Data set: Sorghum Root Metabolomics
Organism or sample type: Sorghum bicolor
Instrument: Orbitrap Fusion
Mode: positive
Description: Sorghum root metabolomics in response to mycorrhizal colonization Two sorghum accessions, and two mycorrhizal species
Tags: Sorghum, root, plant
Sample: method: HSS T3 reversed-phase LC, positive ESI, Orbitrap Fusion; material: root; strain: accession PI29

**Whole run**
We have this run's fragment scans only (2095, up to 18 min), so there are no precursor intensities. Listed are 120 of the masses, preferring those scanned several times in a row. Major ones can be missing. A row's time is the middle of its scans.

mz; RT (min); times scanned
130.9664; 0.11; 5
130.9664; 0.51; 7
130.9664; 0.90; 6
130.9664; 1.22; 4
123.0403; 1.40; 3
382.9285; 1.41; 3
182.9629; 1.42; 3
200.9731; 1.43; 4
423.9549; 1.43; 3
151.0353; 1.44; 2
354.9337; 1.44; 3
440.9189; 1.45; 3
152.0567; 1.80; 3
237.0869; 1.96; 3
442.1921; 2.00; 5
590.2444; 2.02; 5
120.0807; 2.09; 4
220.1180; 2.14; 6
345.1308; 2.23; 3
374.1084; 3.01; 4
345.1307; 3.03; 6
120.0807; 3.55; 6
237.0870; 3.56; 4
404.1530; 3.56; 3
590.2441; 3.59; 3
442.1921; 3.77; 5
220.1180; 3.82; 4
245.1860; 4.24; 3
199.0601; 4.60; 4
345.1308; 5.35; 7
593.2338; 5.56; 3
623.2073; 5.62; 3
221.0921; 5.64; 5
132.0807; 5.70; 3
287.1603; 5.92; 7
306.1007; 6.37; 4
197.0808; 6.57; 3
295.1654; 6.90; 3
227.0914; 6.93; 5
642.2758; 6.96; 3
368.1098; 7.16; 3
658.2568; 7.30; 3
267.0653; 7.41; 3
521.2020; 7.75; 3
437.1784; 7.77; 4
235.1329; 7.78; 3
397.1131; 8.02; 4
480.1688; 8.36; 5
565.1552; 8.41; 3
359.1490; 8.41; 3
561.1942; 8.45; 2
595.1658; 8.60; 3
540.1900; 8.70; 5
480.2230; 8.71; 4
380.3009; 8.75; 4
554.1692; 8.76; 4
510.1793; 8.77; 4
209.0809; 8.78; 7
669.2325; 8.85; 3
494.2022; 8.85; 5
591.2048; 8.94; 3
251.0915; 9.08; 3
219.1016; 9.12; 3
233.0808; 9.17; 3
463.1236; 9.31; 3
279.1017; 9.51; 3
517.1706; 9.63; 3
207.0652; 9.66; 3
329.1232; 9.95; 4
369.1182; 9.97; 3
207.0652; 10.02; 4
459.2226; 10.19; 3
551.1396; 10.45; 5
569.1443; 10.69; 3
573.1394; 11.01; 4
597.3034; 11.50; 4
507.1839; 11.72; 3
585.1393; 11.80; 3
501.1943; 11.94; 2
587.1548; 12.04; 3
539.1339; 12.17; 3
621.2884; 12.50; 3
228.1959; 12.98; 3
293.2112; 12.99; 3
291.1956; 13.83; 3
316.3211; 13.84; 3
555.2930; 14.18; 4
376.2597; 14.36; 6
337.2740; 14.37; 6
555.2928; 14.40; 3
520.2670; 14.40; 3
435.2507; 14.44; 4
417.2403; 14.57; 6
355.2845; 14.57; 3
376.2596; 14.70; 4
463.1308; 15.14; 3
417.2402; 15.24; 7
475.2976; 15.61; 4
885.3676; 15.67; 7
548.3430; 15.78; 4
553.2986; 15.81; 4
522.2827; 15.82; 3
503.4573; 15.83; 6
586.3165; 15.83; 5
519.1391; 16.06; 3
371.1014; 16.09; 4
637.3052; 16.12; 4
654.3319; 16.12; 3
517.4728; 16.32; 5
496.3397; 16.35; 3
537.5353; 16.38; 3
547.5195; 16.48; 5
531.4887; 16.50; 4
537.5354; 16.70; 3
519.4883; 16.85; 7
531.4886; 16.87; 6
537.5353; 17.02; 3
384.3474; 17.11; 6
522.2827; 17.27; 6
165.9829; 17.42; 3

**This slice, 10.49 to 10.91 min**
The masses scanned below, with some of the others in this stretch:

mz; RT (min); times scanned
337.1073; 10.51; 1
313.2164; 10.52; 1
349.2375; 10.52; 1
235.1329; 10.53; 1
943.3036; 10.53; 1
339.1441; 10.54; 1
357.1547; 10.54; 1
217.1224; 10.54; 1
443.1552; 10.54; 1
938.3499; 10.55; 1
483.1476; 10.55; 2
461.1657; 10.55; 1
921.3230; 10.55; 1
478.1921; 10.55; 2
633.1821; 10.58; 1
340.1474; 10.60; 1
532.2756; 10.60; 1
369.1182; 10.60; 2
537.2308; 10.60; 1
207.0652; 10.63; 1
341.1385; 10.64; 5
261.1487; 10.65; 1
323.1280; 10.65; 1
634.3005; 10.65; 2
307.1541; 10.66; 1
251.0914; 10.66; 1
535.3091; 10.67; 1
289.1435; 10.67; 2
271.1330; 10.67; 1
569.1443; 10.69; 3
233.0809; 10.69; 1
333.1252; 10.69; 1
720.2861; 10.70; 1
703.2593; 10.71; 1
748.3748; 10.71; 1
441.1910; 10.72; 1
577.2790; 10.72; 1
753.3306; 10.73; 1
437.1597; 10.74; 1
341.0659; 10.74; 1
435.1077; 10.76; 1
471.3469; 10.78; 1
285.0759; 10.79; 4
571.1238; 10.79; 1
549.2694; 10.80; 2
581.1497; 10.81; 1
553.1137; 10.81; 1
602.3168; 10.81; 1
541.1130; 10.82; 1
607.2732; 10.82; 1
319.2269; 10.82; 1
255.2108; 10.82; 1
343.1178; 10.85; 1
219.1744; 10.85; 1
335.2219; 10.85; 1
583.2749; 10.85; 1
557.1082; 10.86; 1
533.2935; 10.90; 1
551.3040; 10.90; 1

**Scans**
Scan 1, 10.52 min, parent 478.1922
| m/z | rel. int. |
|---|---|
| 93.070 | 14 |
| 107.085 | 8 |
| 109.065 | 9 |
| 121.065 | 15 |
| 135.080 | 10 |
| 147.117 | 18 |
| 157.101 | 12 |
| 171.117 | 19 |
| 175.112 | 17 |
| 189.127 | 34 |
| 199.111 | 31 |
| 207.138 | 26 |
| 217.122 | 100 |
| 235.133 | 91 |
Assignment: Best ion formula, uncertain: C20H32NO12+. Estimated probability 0.73.
Fragment ions: 93.070: C7H9+ | 107.085: C8H11+ | 109.065: C7H9O+ | 121.065: C8H9O+ | 135.080: C9H11O+ | 147.117: C11H15+ | 157.101: C12H13+ | 171.117: C13H15+ | 175.112: C12H15O+ | 189.127: C13H17O+ | 199.111: C14H15O+ | 207.138: C13H19O2+ | 217.122: C14H17O2+ | 235.133: C14H19O3+

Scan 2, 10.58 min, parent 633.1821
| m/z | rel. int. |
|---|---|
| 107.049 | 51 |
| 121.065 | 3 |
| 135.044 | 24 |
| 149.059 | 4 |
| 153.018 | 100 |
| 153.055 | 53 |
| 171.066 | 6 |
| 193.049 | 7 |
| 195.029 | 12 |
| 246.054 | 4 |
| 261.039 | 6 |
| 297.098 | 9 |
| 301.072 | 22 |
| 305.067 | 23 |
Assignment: Ion C30H33O15+, likely [M+H]+ of C30H32O15; structure open. Estimated probability 0.90.
Fragment ions: 107.049: C7H7O+ | 135.044: C8H7O2+ | 153.018: C7H5O4+ | 153.055: C8H9O3+ | 193.049: C10H9O4+ | 195.029: C9H7O5+ | 261.039: C13H9O6+

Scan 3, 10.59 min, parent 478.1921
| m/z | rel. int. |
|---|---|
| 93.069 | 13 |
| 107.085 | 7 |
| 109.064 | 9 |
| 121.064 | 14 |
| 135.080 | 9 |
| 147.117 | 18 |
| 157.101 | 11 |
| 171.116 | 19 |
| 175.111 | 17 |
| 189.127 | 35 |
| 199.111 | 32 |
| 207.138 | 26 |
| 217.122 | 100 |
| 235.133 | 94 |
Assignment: Best ion formula, uncertain: C20H32NO12+. Estimated probability 0.73.
Fragment ions: 93.069: C7H9+ | 107.085: C8H11+ | 109.064: C7H9O+ | 121.064: C8H9O+ | 135.080: C9H11O+ | 147.117: C11H15+ | 157.101: C12H13+ | 171.116: C13H15+ | 175.111: C12H15O+ | 189.127: C13H17O+ | 199.111: C14H15O+ | 207.138: C13H19O2+ | 217.122: C14H17O2+ | 235.133: C14H19O3+

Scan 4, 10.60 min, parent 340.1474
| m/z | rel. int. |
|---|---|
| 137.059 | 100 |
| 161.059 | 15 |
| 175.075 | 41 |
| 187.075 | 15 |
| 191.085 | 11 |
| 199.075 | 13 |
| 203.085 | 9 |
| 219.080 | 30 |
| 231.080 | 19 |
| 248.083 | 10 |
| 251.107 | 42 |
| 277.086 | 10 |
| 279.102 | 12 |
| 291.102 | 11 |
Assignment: Ion C17H23O7+, likely [M+H]+ of C17H22O7; structure open. What was isolated is the M+1 isotope of that ion. Estimated probability 0.73.

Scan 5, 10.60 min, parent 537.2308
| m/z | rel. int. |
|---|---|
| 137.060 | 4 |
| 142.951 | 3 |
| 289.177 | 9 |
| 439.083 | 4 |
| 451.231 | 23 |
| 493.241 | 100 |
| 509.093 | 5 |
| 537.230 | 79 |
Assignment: Best ion formula, uncertain: C25H38NaO11+. This ion alone may not settle the call.

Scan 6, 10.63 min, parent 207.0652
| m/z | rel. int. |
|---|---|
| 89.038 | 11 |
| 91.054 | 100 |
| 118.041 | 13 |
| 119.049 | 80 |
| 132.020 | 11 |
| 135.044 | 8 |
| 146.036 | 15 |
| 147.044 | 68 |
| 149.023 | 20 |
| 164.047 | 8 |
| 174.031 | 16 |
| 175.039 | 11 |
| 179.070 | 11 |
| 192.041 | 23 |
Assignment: The ion is C11H11O4+. Estimated probability 1.00. Class: Cinnamic acids and derivatives.
Fragment ions: 89.038: C7H5+ (loss of C4H6O4) | 91.054: C7H7+ (loss of C4H4O4) | 118.041: C8H6O+• | 119.049: C8H7O+ (loss of C3H4O3) | 135.044: C8H7O2+ (loss of C3H4O2) | 146.036: C9H6O2+• | 147.044: C9H7O2+ (loss of C2H4O2) | 149.023: C8H5O3+ (loss of C3H6O) | 174.031: C10H6O3+• | 175.039: C10H7O3+ (loss of CH4O) | 179.070: C10H11O3+ (loss of CO) | 192.041: C10H8O4+•

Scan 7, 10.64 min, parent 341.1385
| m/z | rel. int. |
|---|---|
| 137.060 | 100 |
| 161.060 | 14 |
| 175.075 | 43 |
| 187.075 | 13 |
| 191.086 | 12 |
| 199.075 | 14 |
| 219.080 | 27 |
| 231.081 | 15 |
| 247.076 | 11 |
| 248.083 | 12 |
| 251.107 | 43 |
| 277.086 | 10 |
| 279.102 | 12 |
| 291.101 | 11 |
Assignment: The ion is C20H21O5+. Estimated probability 1.00.
Ranked candidates for C20H22O6 [M+H-H2O]+: Dehydrodiconiferyl alcohol, COc1cc(C2Oc3c(OC)cc(C=CCO)cc3C2CO)ccc1O: 10% | COc1cc(C2Oc3cc(C=CCO)cc(OC)c3C2CO)ccc1O: 3% | other: 87%
Fragment ions: 137.060: C8H9O2+ | 161.060: C10H9O2+ (loss of C10H12O3) | 175.075: C11H11O2+ (loss of C9H10O3) | 187.075: C12H11O2+ (loss of C8H10O3) | 191.086: C15H11+ (loss of C5H10O5) | 199.075: C13H11O2+ (loss of C7H10O3) | 219.080: C16H11O+ (loss of C4H10O4) | 231.081: C17H11O+ | 248.083: C17H12O2+• | 291.101: C19H15O3+

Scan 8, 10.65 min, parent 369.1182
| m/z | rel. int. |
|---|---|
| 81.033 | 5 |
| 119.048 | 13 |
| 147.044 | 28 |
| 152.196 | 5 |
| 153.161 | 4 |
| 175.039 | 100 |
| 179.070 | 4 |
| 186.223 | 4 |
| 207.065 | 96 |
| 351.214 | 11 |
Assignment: The ion is C17H21O9+. Estimated probability 1.00. Class: Cinnamic acids and derivatives.
Fragment ions: 81.033: C5H5O+ | 119.048: C8H7O+ | 147.044: C9H7O2+ | 175.039: C10H7O3+ (loss of C7H14O6) | 179.070: C10H11O3+ (loss of C7H10O6) | 207.065: C11H11O4+ (loss of C6H10O5)

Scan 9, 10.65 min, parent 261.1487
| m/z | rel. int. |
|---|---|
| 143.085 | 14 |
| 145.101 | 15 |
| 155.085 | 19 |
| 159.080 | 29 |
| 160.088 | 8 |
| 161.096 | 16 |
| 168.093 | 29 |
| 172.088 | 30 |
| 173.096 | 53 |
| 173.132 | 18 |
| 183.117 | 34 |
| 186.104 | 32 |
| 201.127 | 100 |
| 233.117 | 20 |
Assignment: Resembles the [M+H-H2O]+ spectrum of 3-(2,2-dimethyl(2H-3,4,5,6-tetrahydropyran-4-yl))-3-(4-methylphenyl)propanoic acid (Cc1ccc(C(CC(=O)O)C2CCOC(C)(C)C2)cc1, m/z 259.1693); the precursor differs by +O -CH2. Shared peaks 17, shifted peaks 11. That gives C16H21O3+. The link is tentative.
Fragment ions: 143.085: C11H11+ (loss of C5H10O3) | 145.101: C11H13+ (loss of C5H8O3) | 155.085: C12H11+ (loss of C4H10O3) | 159.080: C11H11O+ (loss of C5H10O2) | 161.096: C11H13O+ (loss of C5H8O2) | 172.088: C12H12O+• | 173.096: C12H13O+ (loss of C4H8O2) | 173.132: C13H17+ (loss of C3H4O3) | 183.117: C14H15+ (loss of C2H6O3) | 186.104: C13H14O+• | 201.127: C14H17O+ (loss of C2H4O2)

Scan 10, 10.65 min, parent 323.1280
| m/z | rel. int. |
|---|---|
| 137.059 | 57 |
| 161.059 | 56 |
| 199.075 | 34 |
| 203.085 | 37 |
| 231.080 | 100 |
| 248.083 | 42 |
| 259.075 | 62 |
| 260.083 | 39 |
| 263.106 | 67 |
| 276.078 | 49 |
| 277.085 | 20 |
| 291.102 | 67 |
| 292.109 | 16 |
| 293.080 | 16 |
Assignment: The ion is C20H19O4+. Estimated probability 1.00.
Fragment ions: 137.059: C8H9O2+ (loss of C12H10O2) | 161.059: C10H9O2+ (loss of C10H10O2) | 199.075: C13H11O2+ (loss of C7H8O2) | 203.085: C16H11+ (loss of C4H8O4) | 231.080: C17H11O+ (loss of C3H8O3) | 248.083: C17H12O2+• | 259.075: C18H11O2+ | 260.083: C18H12O2+• | 263.106: C18H15O2+ (loss of C2H4O2) | 276.078: C18H12O3+• | 277.085: C18H13O3+ (loss of C2H6O) | 291.102: C19H15O3+ (loss of CH4O) | 292.109: C19H16O3+• | 293.080: C18H13O4+ (loss of C2H6)

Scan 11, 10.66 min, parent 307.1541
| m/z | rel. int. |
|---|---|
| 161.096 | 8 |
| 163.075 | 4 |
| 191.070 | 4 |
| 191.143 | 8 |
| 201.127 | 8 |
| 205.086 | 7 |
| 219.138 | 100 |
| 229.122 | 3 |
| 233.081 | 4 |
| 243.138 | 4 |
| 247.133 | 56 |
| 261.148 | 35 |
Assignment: Ion C17H23O5+, likely [M+H]+ of C17H22O5; structure open. Estimated probability 0.85.
Fragment ions: 161.096: C11H13O+ (loss of C6H10O4) | 163.075: C10H11O2+ (loss of C7H12O3) | 191.143: C13H19O+ (loss of C4H4O4) | 201.127: C14H17O+ (loss of C3H6O4) | 205.086: C12H13O3+ (loss of C5H10O2) | 219.138: C14H19O2+ (loss of C3H4O3) | 233.081: C13H13O4+ (loss of C4H10O) | 247.133: C15H19O3+ (loss of C2H4O2) | 261.148: C16H21O3+ (loss of CH2O2)

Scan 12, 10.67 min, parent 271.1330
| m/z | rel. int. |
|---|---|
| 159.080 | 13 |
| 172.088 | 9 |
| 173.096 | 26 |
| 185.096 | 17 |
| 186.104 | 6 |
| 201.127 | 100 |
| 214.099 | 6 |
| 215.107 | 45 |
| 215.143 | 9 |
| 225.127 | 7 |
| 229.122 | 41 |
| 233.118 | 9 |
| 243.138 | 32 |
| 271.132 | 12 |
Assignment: The ion is C17H19O3+. Estimated probability 0.99.
Fragment ions: 159.080: C11H11O+ (loss of C6H8O2) | 173.096: C12H13O+ (loss of C5H6O2) | 185.096: C13H13O+ (loss of C4H6O2) | 201.127: C14H17O+ (loss of C3H2O2) | 215.107: C14H15O2+ (loss of C3H4O) | 225.127: C16H17O+ (loss of CH2O2) | 229.122: C15H17O2+ (loss of C2H2O) | 243.138: C16H19O2+ (loss of CO) | 271.132: C17H19O3+ precursor

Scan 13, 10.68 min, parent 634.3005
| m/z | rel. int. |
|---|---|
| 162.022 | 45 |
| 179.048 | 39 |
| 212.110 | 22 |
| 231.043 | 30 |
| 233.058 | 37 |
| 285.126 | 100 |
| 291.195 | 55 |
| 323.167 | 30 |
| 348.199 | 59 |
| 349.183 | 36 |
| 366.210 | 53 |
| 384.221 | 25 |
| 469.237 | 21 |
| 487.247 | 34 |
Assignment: Ion C28H48N3O11S+, likely [M+H]+ of C28H47N3O11S; structure open. Estimated probability 0.71.
Ranked candidates for C28H47N3O11S [M+H]+: CCCCCC(O)C=CC1C(SCC(NC(=O)CCC(N)C(=O)O)C(=O)NCC(=O)O)CC(O)C1CC(O)CCC(=O)O (in silico): 15% | other: 85%
Fragment ions: 162.022: C5H8NO3S+ | 212.110: C11H18NOS+ | 291.195: C18H27O3+ | 384.221: C16H34NO9+ | 469.237: C19H37N2O11+ (loss of C9H11NS) | 487.247: C26H37N3O4S+•

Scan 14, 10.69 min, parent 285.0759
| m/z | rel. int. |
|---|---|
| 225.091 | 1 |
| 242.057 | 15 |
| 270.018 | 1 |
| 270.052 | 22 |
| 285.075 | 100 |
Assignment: The ion is C16H13O5+. Estimated probability 1.00.
Fragment ions: 242.057: C14H10O4+• | 270.052: C15H10O5+• | 285.075: C16H13O5+ precursor

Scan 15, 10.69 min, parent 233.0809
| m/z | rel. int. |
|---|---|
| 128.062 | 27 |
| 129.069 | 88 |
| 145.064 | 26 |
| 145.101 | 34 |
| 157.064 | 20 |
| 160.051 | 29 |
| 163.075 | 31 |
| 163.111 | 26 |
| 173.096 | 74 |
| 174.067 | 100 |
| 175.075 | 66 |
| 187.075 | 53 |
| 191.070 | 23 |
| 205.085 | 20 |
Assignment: The ion is C13H13O4+. Estimated probability 1.00.
Fragment ions: 128.062: C10H8+• | 129.069: C10H9+ (loss of C3H4O4) | 145.064: C10H9O+ (loss of C3H4O3) | 145.101: C11H13+ (loss of C2O4) | 157.064: C11H9O+ (loss of C2H4O3) | 160.051: C10H8O2+• | 163.075: C10H11O2+ (loss of C3H2O2) | 174.067: C11H10O2+• | 175.075: C11H11O2+ (loss of C2H2O2) | 187.075: C12H11O2+ (loss of CH2O2) | 191.070: C11H11O3+ (loss of C2H2O) | 205.085: C12H13O3+ (loss of CO)

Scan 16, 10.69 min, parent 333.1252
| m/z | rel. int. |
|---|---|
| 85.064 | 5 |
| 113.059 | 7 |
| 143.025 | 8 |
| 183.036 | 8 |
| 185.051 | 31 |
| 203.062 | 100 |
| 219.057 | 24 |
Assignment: Ion C18H22O4P+, likely [M+H]+ of C18H21O4P; structure open. Estimated probability 0.89. Class: Benzene and substituted derivatives.
Fragment ions: 85.064: C5H9O+

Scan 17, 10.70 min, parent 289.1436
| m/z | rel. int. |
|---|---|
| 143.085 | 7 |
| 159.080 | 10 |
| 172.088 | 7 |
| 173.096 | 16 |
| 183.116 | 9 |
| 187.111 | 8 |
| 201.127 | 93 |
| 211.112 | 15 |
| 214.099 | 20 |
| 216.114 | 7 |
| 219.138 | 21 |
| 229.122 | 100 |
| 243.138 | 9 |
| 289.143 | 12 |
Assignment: Elutes with scan 11, and together they fit one molecule, C17H22O5, as [M+H]+ there and [M+H-H2O]+ here. The ion is then C17H21O4+.
Fragment ions: 143.085: C11H11+ (loss of C6H10O4) | 159.080: C11H11O+ (loss of C6H10O3) | 173.096: C12H13O+ (loss of C5H8O3) | 183.116: C14H15+ (loss of C3H6O4) | 187.111: C13H15O+ (loss of C4H6O3) | 201.127: C14H17O+ (loss of C3H4O3) | 211.112: C15H15O+ (loss of C2H6O3) | 214.099: C14H14O2+• | 219.138: C14H19O2+ (loss of C3H2O2) | 229.122: C15H17O2+ (loss of C2H4O2) | 243.138: C16H19O2+ (loss of CH2O2) | 289.143: C17H21O4+ precursor

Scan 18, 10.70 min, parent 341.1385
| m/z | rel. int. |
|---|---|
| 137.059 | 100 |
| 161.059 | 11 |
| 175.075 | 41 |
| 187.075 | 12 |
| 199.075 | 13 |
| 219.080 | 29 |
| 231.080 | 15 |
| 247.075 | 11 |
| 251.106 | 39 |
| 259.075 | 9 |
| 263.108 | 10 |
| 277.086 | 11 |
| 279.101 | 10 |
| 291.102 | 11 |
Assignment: The ion is C20H21O5+. Estimated probability 1.00.
Fragment ions: 137.059: C8H9O2+ | 161.059: C10H9O2+ (loss of C10H12O3) | 175.075: C11H11O2+ (loss of C9H10O3) | 187.075: C12H11O2+ (loss of C8H10O3) | 199.075: C13H11O2+ (loss of C7H10O3) | 219.080: C16H11O+ (loss of C4H10O4) | 231.080: C17H11O+ | 247.075: C17H11O2+ | 251.106: C17H15O2+ (loss of C3H6O3) | 259.075: C18H11O2+ | 277.086: C18H13O3+ | 279.101: C18H15O3+ (loss of C2H6O2)

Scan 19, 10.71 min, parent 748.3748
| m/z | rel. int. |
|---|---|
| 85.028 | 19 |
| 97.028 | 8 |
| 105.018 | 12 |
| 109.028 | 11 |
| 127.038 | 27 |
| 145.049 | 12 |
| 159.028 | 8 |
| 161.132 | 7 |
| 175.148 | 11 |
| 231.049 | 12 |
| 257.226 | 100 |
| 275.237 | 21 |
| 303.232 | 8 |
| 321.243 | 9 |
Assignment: Ion C35H58NO16+, likely [M+NH4]+ of C35H54O16; structure open. Estimated probability 0.97.
Fragment ions: 85.028: C4H5O2+ | 97.028: C5H5O2+ | 105.018: C3H5O4+ | 109.028: C6H5O2+ | 127.038: C6H7O3+ | 145.049: C6H9O4+ | 159.028: C6H7O5+ | 161.132: C12H17+ | 175.148: C13H19+ | 231.049: C9H11O7+ | 257.226: C19H29+ | 275.237: C19H31O+ | 303.232: C20H31O2+

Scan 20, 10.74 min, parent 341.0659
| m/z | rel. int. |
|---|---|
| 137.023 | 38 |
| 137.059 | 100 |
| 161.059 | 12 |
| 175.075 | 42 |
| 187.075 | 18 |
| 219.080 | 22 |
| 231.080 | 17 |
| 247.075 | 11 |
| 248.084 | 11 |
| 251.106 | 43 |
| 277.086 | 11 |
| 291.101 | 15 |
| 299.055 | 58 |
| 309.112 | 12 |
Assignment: Best ion formula, uncertain: C18H13O7+.

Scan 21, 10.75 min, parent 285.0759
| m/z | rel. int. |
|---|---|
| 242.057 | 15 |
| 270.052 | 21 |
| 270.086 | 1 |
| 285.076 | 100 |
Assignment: Tentatively Acacetin, COc1ccc(-c2cc(=O)c3c(O)cc(O)cc3o2)cc1 or a related isomer (C16H12O5, [M+H]+). Estimated probability 0.53.
Ranked candidates for C16H12O5 [M+H]+: Acacetin, COc1ccc(-c2cc(=O)c3c(O)cc(O)cc3o2)cc1: 21% | Genkwanin, COc1cc(O)c2c(=O)cc(-c3ccc(O)cc3)oc2c1: 8% | other: 71%
Fragment ions: 242.057: C14H10O4+• | 270.052: C15H10O5+• | 285.076: C16H13O5+ precursor

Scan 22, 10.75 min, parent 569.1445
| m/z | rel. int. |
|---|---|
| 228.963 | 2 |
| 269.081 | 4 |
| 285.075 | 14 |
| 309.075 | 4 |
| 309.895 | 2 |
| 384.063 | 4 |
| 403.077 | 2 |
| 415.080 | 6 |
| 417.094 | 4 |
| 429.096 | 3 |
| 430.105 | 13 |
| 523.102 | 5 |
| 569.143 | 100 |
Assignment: Best ion formula, uncertain: C32H25O10+. Estimated probability 0.72.
Fragment ions: 285.075: C16H13O5+ | 309.075: C18H13O5+ | 415.080: C24H15O7+ (loss of C8H10O3) | 417.094: C24H17O7+ (loss of C8H8O3) | 429.096: C25H17O7+ (loss of C7H8O3) | 523.102: C30H19O9+ (loss of C2H6O) | 569.143: C32H25O10+ precursor

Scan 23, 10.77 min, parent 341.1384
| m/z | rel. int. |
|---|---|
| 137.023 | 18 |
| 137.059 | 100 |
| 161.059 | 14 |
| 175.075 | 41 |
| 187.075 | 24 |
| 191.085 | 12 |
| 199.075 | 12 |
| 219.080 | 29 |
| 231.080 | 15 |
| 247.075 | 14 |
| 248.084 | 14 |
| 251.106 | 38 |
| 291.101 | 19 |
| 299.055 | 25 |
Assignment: The ion is C20H21O5+. Estimated probability 1.00.
Ranked candidates for C20H22O6 [M+H-H2O]+: Dehydrodiconiferyl alcohol, COc1cc(C2Oc3c(OC)cc(C=CCO)cc3C2CO)ccc1O: 9% | COc1cc(C2Oc3cc(C=CCO)cc(OC)c3C2CO)ccc1O: 3% | other: 88%
Fragment ions: 137.023: C7H5O3+ | 137.059: C8H9O2+ | 161.059: C10H9O2+ (loss of C10H12O3) | 175.075: C11H11O2+ (loss of C9H10O3) | 187.075: C12H11O2+ (loss of C8H10O3) | 191.085: C15H11+ (loss of C5H10O5) | 199.075: C13H11O2+ (loss of C7H10O3) | 219.080: C16H11O+ (loss of C4H10O4) | 231.080: C17H11O+ | 247.075: C17H11O2+ | 251.106: C17H15O2+ (loss of C3H6O3) | 291.101: C19H15O3+

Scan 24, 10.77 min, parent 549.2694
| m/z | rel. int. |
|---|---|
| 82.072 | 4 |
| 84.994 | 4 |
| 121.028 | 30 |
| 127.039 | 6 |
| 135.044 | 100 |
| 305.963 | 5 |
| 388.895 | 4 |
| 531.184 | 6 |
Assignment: Best ion formula, uncertain: C29H41O10+. A better scan would help confirm this. Estimated probability 0.79.
Fragment ions: 121.028: C7H5O2+ | 127.039: C6H7O3+ | 135.044: C8H7O2+

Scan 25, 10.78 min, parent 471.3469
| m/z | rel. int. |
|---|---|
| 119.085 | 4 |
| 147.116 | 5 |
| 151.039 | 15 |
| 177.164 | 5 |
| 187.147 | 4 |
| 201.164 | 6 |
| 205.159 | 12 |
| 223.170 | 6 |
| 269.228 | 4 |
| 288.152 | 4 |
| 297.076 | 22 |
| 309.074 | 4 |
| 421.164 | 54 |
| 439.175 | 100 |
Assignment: Best ion formula, uncertain: C30H47O4+. Some main peaks are unassigned, so the spectrum may be mixed.

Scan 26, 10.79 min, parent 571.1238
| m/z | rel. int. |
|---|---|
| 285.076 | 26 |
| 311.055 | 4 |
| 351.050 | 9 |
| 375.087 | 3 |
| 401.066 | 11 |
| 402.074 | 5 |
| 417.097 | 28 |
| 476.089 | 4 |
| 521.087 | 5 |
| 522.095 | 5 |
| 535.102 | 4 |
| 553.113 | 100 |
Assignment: Ion C31H23O11+, likely [M+H]+ of C31H22O11; structure open.

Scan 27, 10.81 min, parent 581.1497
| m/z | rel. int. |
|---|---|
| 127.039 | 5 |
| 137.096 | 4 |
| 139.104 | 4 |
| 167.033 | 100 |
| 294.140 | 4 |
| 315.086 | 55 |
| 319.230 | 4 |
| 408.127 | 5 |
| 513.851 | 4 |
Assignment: The ion is C26H29O15+. Estimated probability 0.96.
Fragment ions: 127.039: C6H7O3+ | 137.096: C9H13O+ | 167.033: C8H7O4+ | 315.086: C17H15O6+

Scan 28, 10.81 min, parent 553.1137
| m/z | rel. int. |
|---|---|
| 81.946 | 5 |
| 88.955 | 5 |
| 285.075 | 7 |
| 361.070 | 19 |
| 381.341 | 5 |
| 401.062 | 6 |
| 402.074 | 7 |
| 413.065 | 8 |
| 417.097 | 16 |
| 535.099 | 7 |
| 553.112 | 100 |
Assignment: Elutes with scan 26, and together they fit one molecule, C31H22O11, as [M+H]+ there and [M+H-H2O]+ here. So this ion is probably C31H21O10+.
Fragment ions: 285.075: C16H13O5+ | 361.070: C21H13O6+ (loss of C10H8O4) | 413.065: C24H13O7+ (loss of C7H8O3) | 417.097: C24H17O7+ (loss of C7H4O3) | 535.099: C31H19O9+ (loss of H2O) | 553.112: C31H21O10+ precursor

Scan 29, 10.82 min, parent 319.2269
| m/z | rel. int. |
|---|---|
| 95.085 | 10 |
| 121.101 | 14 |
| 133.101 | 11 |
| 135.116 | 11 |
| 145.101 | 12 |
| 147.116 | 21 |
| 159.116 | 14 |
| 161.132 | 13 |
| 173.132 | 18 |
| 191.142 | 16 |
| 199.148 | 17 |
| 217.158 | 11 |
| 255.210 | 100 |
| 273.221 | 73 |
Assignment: The ion is C20H31O3+. Estimated probability 1.00.
Fragment ions: 95.085: C7H11+ | 121.101: C9H13+ (loss of C11H18O3) | 133.101: C10H13+ (loss of C10H18O3) | 135.116: C10H15+ (loss of C10H16O3) | 145.101: C11H13+ (loss of C9H18O3) | 147.116: C11H15+ (loss of C9H16O3) | 159.116: C12H15+ (loss of C8H16O3) | 161.132: C12H17+ (loss of C8H14O3) | 173.132: C13H17+ (loss of C7H14O3) | 191.142: C13H19O+ (loss of C7H12O2) | 199.148: C15H19+ (loss of C5H12O3) | 217.158: C15H21O+ (loss of C5H10O2) | 255.210: C19H27+ (loss of CH2O2 + H2O) | 273.221: C19H29O+ (loss of CH2O2)

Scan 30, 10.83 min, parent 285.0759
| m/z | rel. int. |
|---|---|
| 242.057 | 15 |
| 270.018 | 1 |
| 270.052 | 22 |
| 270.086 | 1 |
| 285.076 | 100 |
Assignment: Tentatively Acacetin, COc1ccc(-c2cc(=O)c3c(O)cc(O)cc3o2)cc1 or a related isomer (C16H12O5, [M+H]+). Estimated probability 0.53.
Ranked candidates for C16H12O5 [M+H]+: Acacetin, COc1ccc(-c2cc(=O)c3c(O)cc(O)cc3o2)cc1: 21% | Genkwanin, COc1cc(O)c2c(=O)cc(-c3ccc(O)cc3)oc2c1: 8% | other: 71%
Fragment ions: 242.057: C14H10O4+• | 270.052: C15H10O5+• | 285.076: C16H13O5+ precursor

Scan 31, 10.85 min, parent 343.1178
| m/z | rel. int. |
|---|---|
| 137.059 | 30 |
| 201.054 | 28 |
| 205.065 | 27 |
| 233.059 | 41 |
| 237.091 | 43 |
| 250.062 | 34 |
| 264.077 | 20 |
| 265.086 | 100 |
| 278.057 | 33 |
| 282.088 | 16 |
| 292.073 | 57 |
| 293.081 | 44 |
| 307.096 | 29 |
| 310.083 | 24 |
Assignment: Ion C19H19O6+, likely [M+H]+ of C19H18O6; structure open. Estimated probability 0.97.
Ranked candidates for C19H18O6 [M+H]+: Decarboxylated 8,5'-diferulic acid, COc1cc(C=Cc2cc(C=CC(=O)O)cc(OC)c2O)ccc1O: 14% | COc1cc(C=Cc2cc(O)c(OC)cc2C=CC(=O)O)ccc1O: 8% | other: 78%
Fragment ions: 137.059: C8H9O2+ | 201.054: C12H9O3+ (loss of C7H10O3) | 205.065: C15H9O+ (loss of C4H10O5) | 233.059: C16H9O2+ | 237.091: C16H13O2+ (loss of C3H6O4) | 250.062: C16H10O3+• | 264.077: C17H12O3+• | 265.086: C17H13O3+ (loss of C2H6O3) | 278.057: C17H10O4+• | 282.088: C17H14O4+• | 292.073: C18H12O4+• | 307.096: C19H15O4+ (loss of 2 H2O) | 310.083: C18H14O5+•

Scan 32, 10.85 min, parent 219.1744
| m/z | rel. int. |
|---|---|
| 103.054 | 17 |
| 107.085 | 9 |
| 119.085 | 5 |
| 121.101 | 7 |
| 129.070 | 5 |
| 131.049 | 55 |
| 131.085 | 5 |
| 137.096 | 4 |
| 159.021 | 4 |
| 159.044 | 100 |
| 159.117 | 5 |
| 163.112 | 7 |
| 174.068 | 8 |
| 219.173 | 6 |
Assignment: Best ion formula, uncertain: C15H23O+. This spectrum alone may not be enough to confirm it. Some main peaks are unassigned, so the spectrum may be mixed.

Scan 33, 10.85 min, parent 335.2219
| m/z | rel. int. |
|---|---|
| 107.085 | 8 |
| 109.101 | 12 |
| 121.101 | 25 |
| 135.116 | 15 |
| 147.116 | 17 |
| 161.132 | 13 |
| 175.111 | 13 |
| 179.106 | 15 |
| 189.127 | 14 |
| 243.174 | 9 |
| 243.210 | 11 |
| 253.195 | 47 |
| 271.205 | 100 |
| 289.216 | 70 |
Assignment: The ion is C20H31O4+. Estimated probability 1.00.
Fragment ions: 107.085: C8H11+ | 109.101: C8H13+ | 121.101: C9H13+ | 135.116: C10H15+ | 147.116: C11H15+ (loss of C9H16O4) | 161.132: C12H17+ (loss of C8H14O4) | 175.111: C12H15O+ (loss of C8H16O3) | 179.106: C11H15O2+ (loss of C9H16O2) | 189.127: C13H17O+ (loss of C7H14O3) | 243.174: C17H23O+ (loss of C3H8O3) | 243.210: C18H27+ (loss of C2H4O4) | 253.195: C19H25+ | 271.205: C19H27O+ (loss of CH2O2 + H2O) | 289.216: C19H29O2+ (loss of CH2O2)

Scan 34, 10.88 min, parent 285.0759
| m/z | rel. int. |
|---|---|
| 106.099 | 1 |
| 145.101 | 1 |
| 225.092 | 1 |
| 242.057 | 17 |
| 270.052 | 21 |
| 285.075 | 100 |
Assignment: The ion is C16H13O5+. Estimated probability 1.00.
Fragment ions: 242.057: C14H10O4+• | 270.052: C15H10O5+• | 285.075: C16H13O5+ precursor

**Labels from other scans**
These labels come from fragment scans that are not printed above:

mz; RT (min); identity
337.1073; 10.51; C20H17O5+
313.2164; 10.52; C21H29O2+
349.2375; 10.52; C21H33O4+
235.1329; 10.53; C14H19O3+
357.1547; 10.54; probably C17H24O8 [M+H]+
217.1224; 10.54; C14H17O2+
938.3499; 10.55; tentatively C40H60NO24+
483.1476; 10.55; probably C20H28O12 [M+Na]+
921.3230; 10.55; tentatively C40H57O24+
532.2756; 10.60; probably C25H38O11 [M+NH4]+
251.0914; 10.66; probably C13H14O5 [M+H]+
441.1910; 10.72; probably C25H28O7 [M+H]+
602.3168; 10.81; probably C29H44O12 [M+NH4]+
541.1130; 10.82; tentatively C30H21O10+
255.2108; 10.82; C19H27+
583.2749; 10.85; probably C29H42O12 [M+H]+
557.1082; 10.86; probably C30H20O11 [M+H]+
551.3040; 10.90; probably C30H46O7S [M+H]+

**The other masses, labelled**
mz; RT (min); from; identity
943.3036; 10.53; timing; probably [2M+Na]+ of the molecule that gives 483.1476 (C20H28O12)
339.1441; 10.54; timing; probably [M+H-H2O]+ of the molecule that gives 357.1547 (C17H24O8)
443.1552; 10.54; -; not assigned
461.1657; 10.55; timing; probably [M+H]+ of the molecule that gives 483.1476 (C20H28O12)
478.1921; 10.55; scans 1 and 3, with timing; probably [M+NH4]+ of the molecule that gives 483.1476 (C20H28O12)
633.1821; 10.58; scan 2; probably C30H32O15 [M+H]+
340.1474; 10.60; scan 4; perhaps an isotope peak of C17H23O7+
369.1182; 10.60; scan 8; C17H21O9+
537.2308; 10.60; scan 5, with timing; probably [M+Na]+ of the molecule that gives 532.2756 (C25H38O11)
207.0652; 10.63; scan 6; C11H11O4+
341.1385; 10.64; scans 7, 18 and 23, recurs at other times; C20H21O5+ (perhaps background, or a peak's tail)
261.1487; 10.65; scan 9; C16H21O3+
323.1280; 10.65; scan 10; C20H19O4+
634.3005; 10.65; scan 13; probably C28H47N3O11S [M+H]+
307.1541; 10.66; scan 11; probably C17H22O5 [M+H]+
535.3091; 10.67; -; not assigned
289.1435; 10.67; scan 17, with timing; probably [M+H-H2O]+ of the molecule that gives 307.1541 (C17H22O5)
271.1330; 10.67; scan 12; C17H19O3+
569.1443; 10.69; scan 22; tentatively C32H25O10+
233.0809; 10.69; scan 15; C13H13O4+
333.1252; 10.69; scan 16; probably C18H21O4P [M+H]+
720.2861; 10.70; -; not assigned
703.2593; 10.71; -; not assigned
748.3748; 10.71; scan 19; probably C35H54O16 [M+NH4]+
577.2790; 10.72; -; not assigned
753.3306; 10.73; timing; probably [M+Na]+ of the molecule that gives 748.3748 (C35H54O16)
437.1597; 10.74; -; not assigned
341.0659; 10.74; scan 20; tentatively C18H13O7+
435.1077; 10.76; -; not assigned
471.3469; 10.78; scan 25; tentatively C30H47O4+ (the spectrum may be mixed)
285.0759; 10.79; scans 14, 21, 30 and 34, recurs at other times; tentatively Acacetin or an isomer, C16H12O5 [M+H]+ (perhaps background, or a peak's tail)
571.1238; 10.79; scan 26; probably C31H22O11 [M+H]+
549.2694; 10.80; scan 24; tentatively C29H41O10+
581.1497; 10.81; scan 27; C26H29O15+
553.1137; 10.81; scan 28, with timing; probably [M+H-H2O]+ of the molecule that gives 571.1238 (C31H22O11)
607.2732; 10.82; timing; probably [M+Na]+ of the molecule that gives 602.3168 (C29H44O12)
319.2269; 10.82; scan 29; C20H31O3+
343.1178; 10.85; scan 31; probably C19H18O6 [M+H]+
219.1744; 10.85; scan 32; tentatively C15H23O+ (the spectrum may be mixed)
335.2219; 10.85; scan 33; C20H31O4+
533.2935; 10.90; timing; probably [M+H-H2O]+ of the molecule that gives 551.3040 (C30H46O7S)

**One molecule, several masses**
- At 10.54 min, 2 masses probably come from one molecule, C17H24O8: 357.1547 [M+H]+ and 339.1441 [M+H-H2O]+.
- At 10.55 min, 4 masses probably come from one molecule, C20H28O12: 483.1476 [M+Na]+, 461.1657 [M+H]+, 478.1921 [M+NH4]+ and 943.3036 [2M+Na]+.
- At 10.60 min, 2 masses probably come from one molecule, C25H38O11: 532.2756 [M+NH4]+ and 537.2308 [M+Na]+.
- At 10.66 min, 2 masses probably come from one molecule, C17H22O5: 307.1541 [M+H]+ and 289.1435 [M+H-H2O]+.
- At 10.71 min, 2 masses probably come from one molecule, C35H54O16: 748.3748 [M+NH4]+ and 753.3306 [M+Na]+.
- At 10.79 min, 2 masses probably come from one molecule, C31H22O11: 571.1238 [M+H]+ and 553.1137 [M+H-H2O]+.
- At 10.81 min, 2 masses probably come from one molecule, C29H44O12: 602.3168 [M+NH4]+ and 607.2732 [M+Na]+.
- At 10.90 min, 2 masses probably come from one molecule, C30H46O7S: 551.3040 [M+H]+ and 533.2935 [M+H-H2O]+.